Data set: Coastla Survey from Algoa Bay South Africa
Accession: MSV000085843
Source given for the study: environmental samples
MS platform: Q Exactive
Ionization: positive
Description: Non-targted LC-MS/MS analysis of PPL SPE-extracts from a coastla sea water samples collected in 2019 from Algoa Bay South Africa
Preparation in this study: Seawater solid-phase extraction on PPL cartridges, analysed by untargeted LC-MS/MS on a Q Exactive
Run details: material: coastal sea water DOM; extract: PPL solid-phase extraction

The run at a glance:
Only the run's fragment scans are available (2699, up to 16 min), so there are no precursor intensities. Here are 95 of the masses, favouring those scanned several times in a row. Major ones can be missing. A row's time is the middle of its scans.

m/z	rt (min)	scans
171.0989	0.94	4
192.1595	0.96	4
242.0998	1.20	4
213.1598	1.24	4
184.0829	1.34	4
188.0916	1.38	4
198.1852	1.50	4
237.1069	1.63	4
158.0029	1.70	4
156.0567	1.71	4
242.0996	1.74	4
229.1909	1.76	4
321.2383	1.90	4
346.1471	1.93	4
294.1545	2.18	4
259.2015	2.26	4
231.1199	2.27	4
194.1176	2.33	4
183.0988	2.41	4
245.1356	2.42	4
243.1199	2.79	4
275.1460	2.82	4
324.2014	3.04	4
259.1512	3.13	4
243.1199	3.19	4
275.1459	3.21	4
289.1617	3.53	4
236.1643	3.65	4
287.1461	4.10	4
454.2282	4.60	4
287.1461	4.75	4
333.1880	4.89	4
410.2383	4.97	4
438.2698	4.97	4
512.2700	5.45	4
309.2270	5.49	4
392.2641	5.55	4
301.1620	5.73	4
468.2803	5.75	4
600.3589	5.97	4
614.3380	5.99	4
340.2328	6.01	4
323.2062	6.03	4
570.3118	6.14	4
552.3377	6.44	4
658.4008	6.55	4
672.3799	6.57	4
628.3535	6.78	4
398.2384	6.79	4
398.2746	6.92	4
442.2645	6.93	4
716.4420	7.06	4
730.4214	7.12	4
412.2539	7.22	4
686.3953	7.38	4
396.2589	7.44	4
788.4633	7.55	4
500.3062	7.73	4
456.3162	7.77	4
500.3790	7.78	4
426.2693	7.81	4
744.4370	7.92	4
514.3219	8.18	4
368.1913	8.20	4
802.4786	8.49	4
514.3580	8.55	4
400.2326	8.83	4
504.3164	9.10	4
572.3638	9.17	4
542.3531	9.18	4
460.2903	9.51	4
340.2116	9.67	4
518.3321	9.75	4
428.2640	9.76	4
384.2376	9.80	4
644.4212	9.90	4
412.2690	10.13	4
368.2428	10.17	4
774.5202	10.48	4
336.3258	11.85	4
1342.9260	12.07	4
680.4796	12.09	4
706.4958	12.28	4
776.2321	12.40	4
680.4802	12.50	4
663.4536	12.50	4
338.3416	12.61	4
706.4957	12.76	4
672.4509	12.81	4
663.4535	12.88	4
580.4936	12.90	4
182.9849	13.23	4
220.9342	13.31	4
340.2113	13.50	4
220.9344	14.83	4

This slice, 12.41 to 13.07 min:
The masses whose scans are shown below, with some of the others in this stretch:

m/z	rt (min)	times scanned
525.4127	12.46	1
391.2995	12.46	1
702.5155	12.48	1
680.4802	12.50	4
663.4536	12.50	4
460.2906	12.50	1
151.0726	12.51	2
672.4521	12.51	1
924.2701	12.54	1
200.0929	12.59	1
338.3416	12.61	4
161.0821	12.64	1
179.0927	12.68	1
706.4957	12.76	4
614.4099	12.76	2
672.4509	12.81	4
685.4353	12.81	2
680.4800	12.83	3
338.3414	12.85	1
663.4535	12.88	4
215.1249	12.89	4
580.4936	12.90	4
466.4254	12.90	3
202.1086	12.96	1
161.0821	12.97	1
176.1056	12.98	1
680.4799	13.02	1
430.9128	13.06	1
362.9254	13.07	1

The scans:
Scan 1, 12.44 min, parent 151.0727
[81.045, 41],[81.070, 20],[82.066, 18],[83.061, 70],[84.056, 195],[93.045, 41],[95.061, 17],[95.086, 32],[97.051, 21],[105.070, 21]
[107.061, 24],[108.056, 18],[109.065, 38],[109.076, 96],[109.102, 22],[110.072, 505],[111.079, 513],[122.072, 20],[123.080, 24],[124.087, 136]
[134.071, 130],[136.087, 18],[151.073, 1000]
Small ions: 134.071 C7H8N3+, 110.072 C5H8N3+, 109.076 C6H9N2+, 109.065 C7H9O+, 95.086 C7H11+, 93.045 C5H5N2+, 84.056 C3H6N3+, 83.061 C4H7N2+, 81.045 C4H5N2+. Often a marker: 110.072 (histidine immonium); isomers are possible. No confident formula. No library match.

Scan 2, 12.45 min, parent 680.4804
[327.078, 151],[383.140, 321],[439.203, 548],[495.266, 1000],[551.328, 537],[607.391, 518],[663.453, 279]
[M+NH4]+ of C42H63O4P, probably Tris(2,4-di-tert-butylphenyl)phosphate, CC(C)(C)c1ccc(OP(=O)(Oc2ccc(C(C)(C)C)cc2C(C)(C)C)Oc2ccc(C(C)(C)C)cc2C(C)(C)C)c(C(C)(C)C)c1. (p = 0.84).
Peak formulas, by exact mass: 327.078 C18H16O4P+ | 383.140 C22H24O4P+ | 439.203 C26H32O4P+ | 495.266 C30H40O4P+ | 551.328 C34H48O4P+ | 607.391 C38H56O4P+ (C4H11N lost) | 663.453 C42H64O4P+ (NH3 lost)
Ranked candidates for C42H63O4P [M+NH4]+: Tris(2,4-di-tert-butylphenyl)phosphate, CC(C)(C)c1ccc(OP(=O)(Oc2ccc(C(C)(C)C)cc2C(C)(C)C)Oc2ccc(C(C)(C)C)cc2C(C)(C)C)c(C(C)(C)C)c1, p=84% | not listed, p=16%

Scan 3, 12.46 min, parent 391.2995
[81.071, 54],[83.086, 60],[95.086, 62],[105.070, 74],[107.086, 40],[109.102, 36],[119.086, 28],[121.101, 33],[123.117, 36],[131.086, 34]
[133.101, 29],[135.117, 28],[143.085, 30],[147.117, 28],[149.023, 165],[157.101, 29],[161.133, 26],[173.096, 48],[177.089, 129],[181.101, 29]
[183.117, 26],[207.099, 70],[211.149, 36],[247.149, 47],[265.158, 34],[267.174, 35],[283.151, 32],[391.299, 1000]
Small ions: 173.096 C12H13O+, 161.133 C12H17+, 157.101 C12H13+, 149.023 C8H5O3+, 147.117 C11H15+, 143.085 C11H11+, 135.117 C10H15+, 133.101 C10H13+, 131.086 C10H11+, 123.117 C9H15+, 121.101 C9H13+, 119.086 C9H11+, 109.102 C8H13+, 107.086 C8H11+, 105.070 C8H9+, 95.086 C7H11+, 83.086 C6H11+. Often a marker: 149.023 (phthalate); isomers are possible. No confident formula. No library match.

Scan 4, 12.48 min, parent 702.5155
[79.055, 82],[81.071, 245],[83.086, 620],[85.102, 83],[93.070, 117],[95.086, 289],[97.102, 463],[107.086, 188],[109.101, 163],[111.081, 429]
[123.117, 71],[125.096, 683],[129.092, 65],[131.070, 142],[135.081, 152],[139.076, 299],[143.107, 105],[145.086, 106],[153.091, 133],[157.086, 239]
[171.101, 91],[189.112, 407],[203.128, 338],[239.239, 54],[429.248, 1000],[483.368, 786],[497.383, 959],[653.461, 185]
Best ion formula, uncertain: C38H72NO10+. (p = 0.56).
Peak formulas, by exact mass: 79.055 C6H7+ | 81.071 C6H9+ | 83.086 C6H11+ | 85.102 C6H13+ | 93.070 C7H9+ | 95.086 C7H11+ | 97.102 C7H13+ | 107.086 C8H11+ | 109.101 C8H13+ | 111.081 C7H11O+ | 123.117 C9H15+ | 125.096 C8H13O+ | 129.092 C7H13O2+ | 131.070 C6H11O3+ | 135.081 C9H11O+ | 139.076 C8H11O2+ | 143.107 C8H15O2+ | 145.086 C7H13O3+ | 153.091 C9H13O2+ | 157.086 C8H13O3+ | 171.101 C9H15O3+ | 189.112 C9H17O4+ | 203.128 C10H19O4+ | 429.248 C22H37O8+ | 483.368 C28H51O6+ | 497.383 C29H53O6+

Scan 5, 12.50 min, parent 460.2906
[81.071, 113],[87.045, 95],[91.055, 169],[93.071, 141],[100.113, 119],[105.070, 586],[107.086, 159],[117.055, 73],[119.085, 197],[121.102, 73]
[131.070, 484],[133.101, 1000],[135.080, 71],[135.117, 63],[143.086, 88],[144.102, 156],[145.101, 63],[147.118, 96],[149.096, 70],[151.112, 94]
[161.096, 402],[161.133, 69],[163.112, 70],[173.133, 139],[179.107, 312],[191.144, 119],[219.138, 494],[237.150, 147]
Ion C23H42NO8+, likely [M+NH4]+ of C23H38O8; structure open. (p = 0.90).
Peak formulas, by exact mass: 81.071 C6H9+ | 87.045 C4H7O2+ | 91.055 C7H7+ | 93.071 C7H9+ | 105.070 C8H9+ | 107.086 C8H11+ | 117.055 C5H9O3+ | 119.085 C9H11+ | 121.102 C9H13+ | 131.070 C6H11O3+ | 133.101 C10H13+ | 135.080 C9H11O+ | 135.117 C10H15+ | 143.086 C11H11+ | 145.101 C11H13+ | 147.118 C11H15+ | 149.096 C10H13O+ | 151.112 C10H15O+ | 161.096 C11H13O+ | 161.133 C12H17+ | 163.112 C11H15O+ | 173.133 C13H17+ | 179.107 C11H15O2+ | 191.144 C13H19O+ | 219.138 C14H19O2+ | 237.150 C14H21O3+

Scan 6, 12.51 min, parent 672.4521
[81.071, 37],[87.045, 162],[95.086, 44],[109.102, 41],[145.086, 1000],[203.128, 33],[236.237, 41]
Ranked ion formulas (unconfirmed): C32H66NO13+ 0.79. If right, neutral C32H62O13, [M+NH4]+. Assuming C32H66NO13+: fragments: 236.237 C16H30N+, 145.086 C7H13O3+, 109.102 C8H13+, 95.086 C7H11+, 87.045 C4H7O2+. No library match.

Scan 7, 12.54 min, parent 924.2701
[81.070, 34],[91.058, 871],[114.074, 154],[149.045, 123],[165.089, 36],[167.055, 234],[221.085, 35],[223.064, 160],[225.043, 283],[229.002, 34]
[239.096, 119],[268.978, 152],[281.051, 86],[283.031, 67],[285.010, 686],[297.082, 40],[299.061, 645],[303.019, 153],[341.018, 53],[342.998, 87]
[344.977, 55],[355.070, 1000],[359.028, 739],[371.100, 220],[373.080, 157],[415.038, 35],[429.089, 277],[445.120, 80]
Likely siloxane background ion. (p = 0.95)

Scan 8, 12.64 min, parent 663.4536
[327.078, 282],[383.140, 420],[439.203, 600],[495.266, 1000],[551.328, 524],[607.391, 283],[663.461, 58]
Elutes with scan 2, and together they fit one molecule, C42H63O4P, as [M+NH4]+ there and [M+H]+ here. [M+H]+ of C42H63O4P, probably Tris(2,4-di-tert-butylphenyl)phosphate, CC(C)(C)c1ccc(OP(=O)(Oc2ccc(C(C)(C)C)cc2C(C)(C)C)Oc2ccc(C(C)(C)C)cc2C(C)(C)C)c(C(C)(C)C)c1. (p = 0.77). Class: Organic phosphoric acids and derivatives.
Peak formulas, by exact mass: 327.078 C18H16O4P+ | 383.140 C22H24O4P+ | 439.203 C26H32O4P+ | 495.266 C30H40O4P+ | 551.328 C34H48O4P+ | 607.391 C38H56O4P+ (C4H8 lost) | 663.461 C42H64O4P+ (precursor)
Ranked candidates for C42H63O4P [M+H]+: Tris(2,4-di-tert-butylphenyl)phosphate, CC(C)(C)c1ccc(OP(=O)(Oc2ccc(C(C)(C)C)cc2C(C)(C)C)Oc2ccc(C(C)(C)C)cc2C(C)(C)C)c(C(C)(C)C)c1, p=77% | tris(3,5-ditert-butylphenyl) phosphate, CC(C)(C)c1cc(OP(=O)(Oc2cc(C(C)(C)C)cc(C(C)(C)C)c2)Oc2cc(C(C)(C)C)cc(C(C)(C)C)c2)cc(C(C)(C)C)c1, p=4% | not listed, p=19%

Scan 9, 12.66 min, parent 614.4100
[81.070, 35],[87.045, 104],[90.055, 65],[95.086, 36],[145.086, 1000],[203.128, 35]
Small ions: 145.086 C7H13O3+, 90.055 C3H8NO2+, 87.045 C4H7O2+. Ranked ion formulas (unconfirmed): C29H60NO12+ 0.31. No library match.

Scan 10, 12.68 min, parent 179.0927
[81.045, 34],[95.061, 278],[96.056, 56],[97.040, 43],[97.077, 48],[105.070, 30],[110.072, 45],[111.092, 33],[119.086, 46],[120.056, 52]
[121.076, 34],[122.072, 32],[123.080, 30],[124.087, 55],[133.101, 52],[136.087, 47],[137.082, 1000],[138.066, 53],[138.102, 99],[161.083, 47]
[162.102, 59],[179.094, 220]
Ion C8H11N4O+, likely [M+H]+ of C8H10N4O; structure open. (p = 0.80).
Peak formulas, by exact mass: 95.061 C5H7N2+ (C3H4N2O lost) | 96.056 C4H6N3+ (C4H5NO lost) | 97.040 C4H5N2O+ (C4H6N2 lost) | 97.077 C5H9N2+ (C3H2N2O lost) | 110.072 C5H8N3+ (C3H3NO lost) | 120.056 C6H6N3+ (C2H5NO lost) | 124.087 C6H10N3+ (C2HNO lost) | 136.087 C7H10N3+ (HNCO lost) | 137.082 C6H9N4+ (C2H2O lost) | 138.066 C6H8N3O+ (C2H3N lost) | 161.083 C8H9N4+ (H2O lost) | 179.094 C8H11N4O+ (precursor)

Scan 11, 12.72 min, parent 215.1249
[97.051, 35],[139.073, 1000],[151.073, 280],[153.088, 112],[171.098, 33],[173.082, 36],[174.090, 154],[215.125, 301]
[M+H]+ of C7H14N6O2; a weak lead is 2-N,4-N-bis(methoxymethyl)-1,3,5-triazine-2,4,6-triamine, COCNc1nc(N)nc(NCOC)n1 or something close to it. (p = 0.51)

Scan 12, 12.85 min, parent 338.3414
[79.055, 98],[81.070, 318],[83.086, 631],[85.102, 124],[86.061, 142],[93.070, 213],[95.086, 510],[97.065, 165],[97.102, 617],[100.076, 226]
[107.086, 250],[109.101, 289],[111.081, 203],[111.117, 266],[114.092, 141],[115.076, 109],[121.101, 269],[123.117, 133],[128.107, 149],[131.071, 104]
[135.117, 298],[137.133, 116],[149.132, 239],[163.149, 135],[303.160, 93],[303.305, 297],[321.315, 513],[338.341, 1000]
Ion C22H44NO+, likely [M+H]+ of C22H43NO; structure open. (p = 0.96). Class: Fatty Acyls.
Peak formulas, by exact mass: 79.055 C6H7+ | 81.070 C6H9+ | 83.086 C6H11+ | 85.102 C6H13+ | 86.061 C4H8NO+ | 93.070 C7H9+ | 95.086 C7H11+ | 97.065 C6H9O+ | 97.102 C7H13+ | 100.076 C5H10NO+ | 107.086 C8H11+ | 109.101 C8H13+ | 111.081 C7H11O+ | 111.117 C8H15+ | 114.092 C6H12NO+ | 121.101 C9H13+ | 123.117 C9H15+ | 128.107 C7H14NO+ | 135.117 C10H15+ | 137.133 C10H17+ | 149.132 C11H17+ | 163.149 C12H19+ | 303.305 C22H39+ (H2O + NH3 lost) | 321.315 C22H41O+ (NH3 lost) | 338.341 C22H44NO+ (precursor)

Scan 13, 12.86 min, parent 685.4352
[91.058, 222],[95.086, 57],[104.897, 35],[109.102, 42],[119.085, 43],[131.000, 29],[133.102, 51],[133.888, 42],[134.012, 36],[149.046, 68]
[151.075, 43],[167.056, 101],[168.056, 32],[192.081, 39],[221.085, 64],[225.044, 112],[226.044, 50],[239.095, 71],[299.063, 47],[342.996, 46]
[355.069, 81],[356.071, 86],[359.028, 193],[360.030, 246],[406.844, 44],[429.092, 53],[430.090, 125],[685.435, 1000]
Likely siloxane background ion. This scan alone may not settle the call. (p = 0.93)

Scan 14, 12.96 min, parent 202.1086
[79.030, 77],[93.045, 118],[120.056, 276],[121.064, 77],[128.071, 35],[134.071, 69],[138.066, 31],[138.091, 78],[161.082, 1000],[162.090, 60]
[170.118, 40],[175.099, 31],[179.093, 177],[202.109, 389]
The ion is C10H12N5+. (p = 0.99).
Peak formulas, by exact mass: 79.030 C4H3N2+ | 93.045 C5H5N2+ | 120.056 C6H6N3+ (C4H6N2 lost) | 134.071 C7H8N3+ (C3H4N2 lost) | 161.082 C8H9N4+ (C2H3N lost) | 202.109 C10H12N5+ (precursor)

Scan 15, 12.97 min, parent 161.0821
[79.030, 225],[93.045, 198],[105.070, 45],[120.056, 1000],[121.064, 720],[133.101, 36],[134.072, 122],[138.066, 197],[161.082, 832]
The ion is C8H9N4+. (p = 1.00).
Peak formulas, by exact mass: 79.030 C4H3N2+ (C4H6N2 lost) | 93.045 C5H5N2+ (C3H4N2 lost) | 120.056 C6H6N3+ (C2H3N lost) | 121.064 C6H7N3+• | 134.072 C7H8N3+ (HCN lost) | 161.082 C8H9N4+ (precursor)

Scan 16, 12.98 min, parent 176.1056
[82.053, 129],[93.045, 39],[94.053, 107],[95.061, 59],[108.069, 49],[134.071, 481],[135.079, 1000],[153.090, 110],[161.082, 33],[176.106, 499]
Small ions: 134.071 C7H8N3+. No confident formula. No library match.

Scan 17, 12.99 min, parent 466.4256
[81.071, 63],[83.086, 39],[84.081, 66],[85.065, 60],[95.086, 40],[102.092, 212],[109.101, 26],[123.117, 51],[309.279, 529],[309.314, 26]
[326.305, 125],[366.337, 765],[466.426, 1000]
Ion C29H56NO3+, likely [M+H]+ of C29H55NO3; structure open. (p = 0.97).
Peak formulas, by exact mass: 81.071 C6H9+ | 83.086 C6H11+ | 84.081 C5H10N+ | 85.065 C5H9O+ | 95.086 C7H11+ | 102.092 C5H12NO+ | 123.117 C9H15+ | 309.279 C20H37O2+ | 326.305 C20H40NO2+ | 366.337 C23H44NO2+ | 466.426 C29H56NO3+ (precursor)
Ranked candidates for C29H55NO3 [M+H]+: CCCCCCCCC=CCCCCCCCC(=O)OCCN1C(C)(C)CC(O)CC1(C)C (in silico), p=17% | not listed, p=83%

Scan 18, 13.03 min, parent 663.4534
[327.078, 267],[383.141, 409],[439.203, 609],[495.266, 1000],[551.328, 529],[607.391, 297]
Level 2: Tris(2,4-di-tert-butylphenyl)phosphate | C42H63O4P | [M+H]+ | CC(C)(C)c1ccc(OP(=O)(Oc2ccc(C(C)(C)C)cc2C(C)(C)C)Oc2ccc(C(C)(C)C)cc2C(C)(C)C)c(C(C)(C)C)c1 No standard was run, so an isomer is possible.
Peak formulas, by exact mass: 383.141 C22H24O4P+ | 439.203 C26H32O4P+ | 495.266 C30H40O4P+ | 551.328 C34H48O4P+ | 607.391 C38H56O4P+ (C4H8 lost)

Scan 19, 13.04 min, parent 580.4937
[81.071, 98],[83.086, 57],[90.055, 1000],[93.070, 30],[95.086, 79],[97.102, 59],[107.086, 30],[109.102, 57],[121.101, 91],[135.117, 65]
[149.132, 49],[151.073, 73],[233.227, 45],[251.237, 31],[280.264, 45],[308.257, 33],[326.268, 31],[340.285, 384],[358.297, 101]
Ion C35H66NO5+, likely [M+H]+ of C35H65NO5; structure open. (p = 0.98). Class: Carboxylic acids and derivatives.
Peak formulas, by exact mass: 81.071 C6H9+ | 83.086 C6H11+ | 90.055 C3H8NO2+ | 95.086 C7H11+ | 97.102 C7H13+ | 109.102 C8H13+ | 121.101 C9H13+ | 135.117 C10H15+ | 149.132 C11H17+ | 233.227 C17H29+ | 280.264 C18H34NO+ | 340.285 C20H38NO3+
Ranked candidates for C35H65NO5 [M+H]+: COC(=O)CNC(=O)CC(CCCCCCCCCCCC(C)C)OC(=O)CCC=CCCCCCCCC(C)C, p=46% | not listed, p=54%

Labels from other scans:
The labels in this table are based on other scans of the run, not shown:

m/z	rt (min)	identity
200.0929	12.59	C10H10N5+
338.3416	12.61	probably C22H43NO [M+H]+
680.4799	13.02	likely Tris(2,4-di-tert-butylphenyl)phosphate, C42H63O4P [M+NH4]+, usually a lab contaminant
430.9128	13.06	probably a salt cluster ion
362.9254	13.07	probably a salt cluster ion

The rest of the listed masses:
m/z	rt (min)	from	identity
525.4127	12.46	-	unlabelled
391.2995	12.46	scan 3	unlabelled
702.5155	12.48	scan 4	tentatively C38H72NO10+
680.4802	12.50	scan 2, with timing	probably [M+NH4]+ of the molecule that gives 663.4536 (likely Tris(2,4-di-tert-butylphenyl)phosphate), usually a lab contaminant
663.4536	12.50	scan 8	likely Tris(2,4-di-tert-butylphenyl)phosphate, C42H63O4P [M+H]+, usually a lab contaminant
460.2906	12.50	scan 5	probably C23H38O8 [M+NH4]+
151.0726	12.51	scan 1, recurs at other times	unlabelled (perhaps background, or a peak's tail)
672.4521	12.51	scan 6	unlabelled
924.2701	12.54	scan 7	probably a siloxane background ion
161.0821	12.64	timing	probably [M+H-H2O]+ of the molecule that gives 179.0927 (C8H10N4O)
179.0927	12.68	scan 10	probably C8H10N4O [M+H]+
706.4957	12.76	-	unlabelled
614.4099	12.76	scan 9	unlabelled
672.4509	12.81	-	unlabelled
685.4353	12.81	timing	probably [M+Na]+ of the molecule that gives 663.4535 (putatively Tris(2,4-di-tert-butylphenyl)phosphate), usually a lab contaminant
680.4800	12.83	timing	probably [M+NH4]+ of the molecule that gives 663.4535 (putatively Tris(2,4-di-tert-butylphenyl)phosphate), usually a lab contaminant
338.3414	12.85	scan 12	probably C22H43NO [M+H]+
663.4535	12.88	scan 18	putatively Tris(2,4-di-tert-butylphenyl)phosphate, C42H63O4P [M+H]+, usually a lab contaminant
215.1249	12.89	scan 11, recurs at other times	tentatively 2-N,4-N-bis(methoxymethyl)-1,3,5-triazine-2,4,6-triamine or an isomer, C7H14N6O2 [M+H]+, usually a lab contaminant (perhaps background, or a peak's tail)
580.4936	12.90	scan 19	probably C35H65NO5 [M+H]+
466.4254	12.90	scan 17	probably C29H55NO3 [M+H]+
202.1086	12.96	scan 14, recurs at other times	C10H12N5+ (perhaps background, or a peak's tail)
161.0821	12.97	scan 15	C8H9N4+
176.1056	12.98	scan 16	unlabelled

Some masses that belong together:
- At 12.50 min, 2 masses probably come from one molecule, likely Tris(2,4-di-tert-butylphenyl)phosphate (C42H63O4P), usually a lab contaminant: 663.4536 [M+H]+ and 680.4802 [M+NH4]+.
- At 12.68 min, 2 masses probably come from one molecule, C8H10N4O: 179.0927 [M+H]+ and 161.0821 [M+H-H2O]+.
- At 12.88 min, 3 masses probably come from one molecule, putatively Tris(2,4-di-tert-butylphenyl)phosphate (C42H63O4P), usually a lab contaminant: 663.4535 [M+H]+, 685.4353 [M+Na]+ and 680.4800 [M+NH4]+.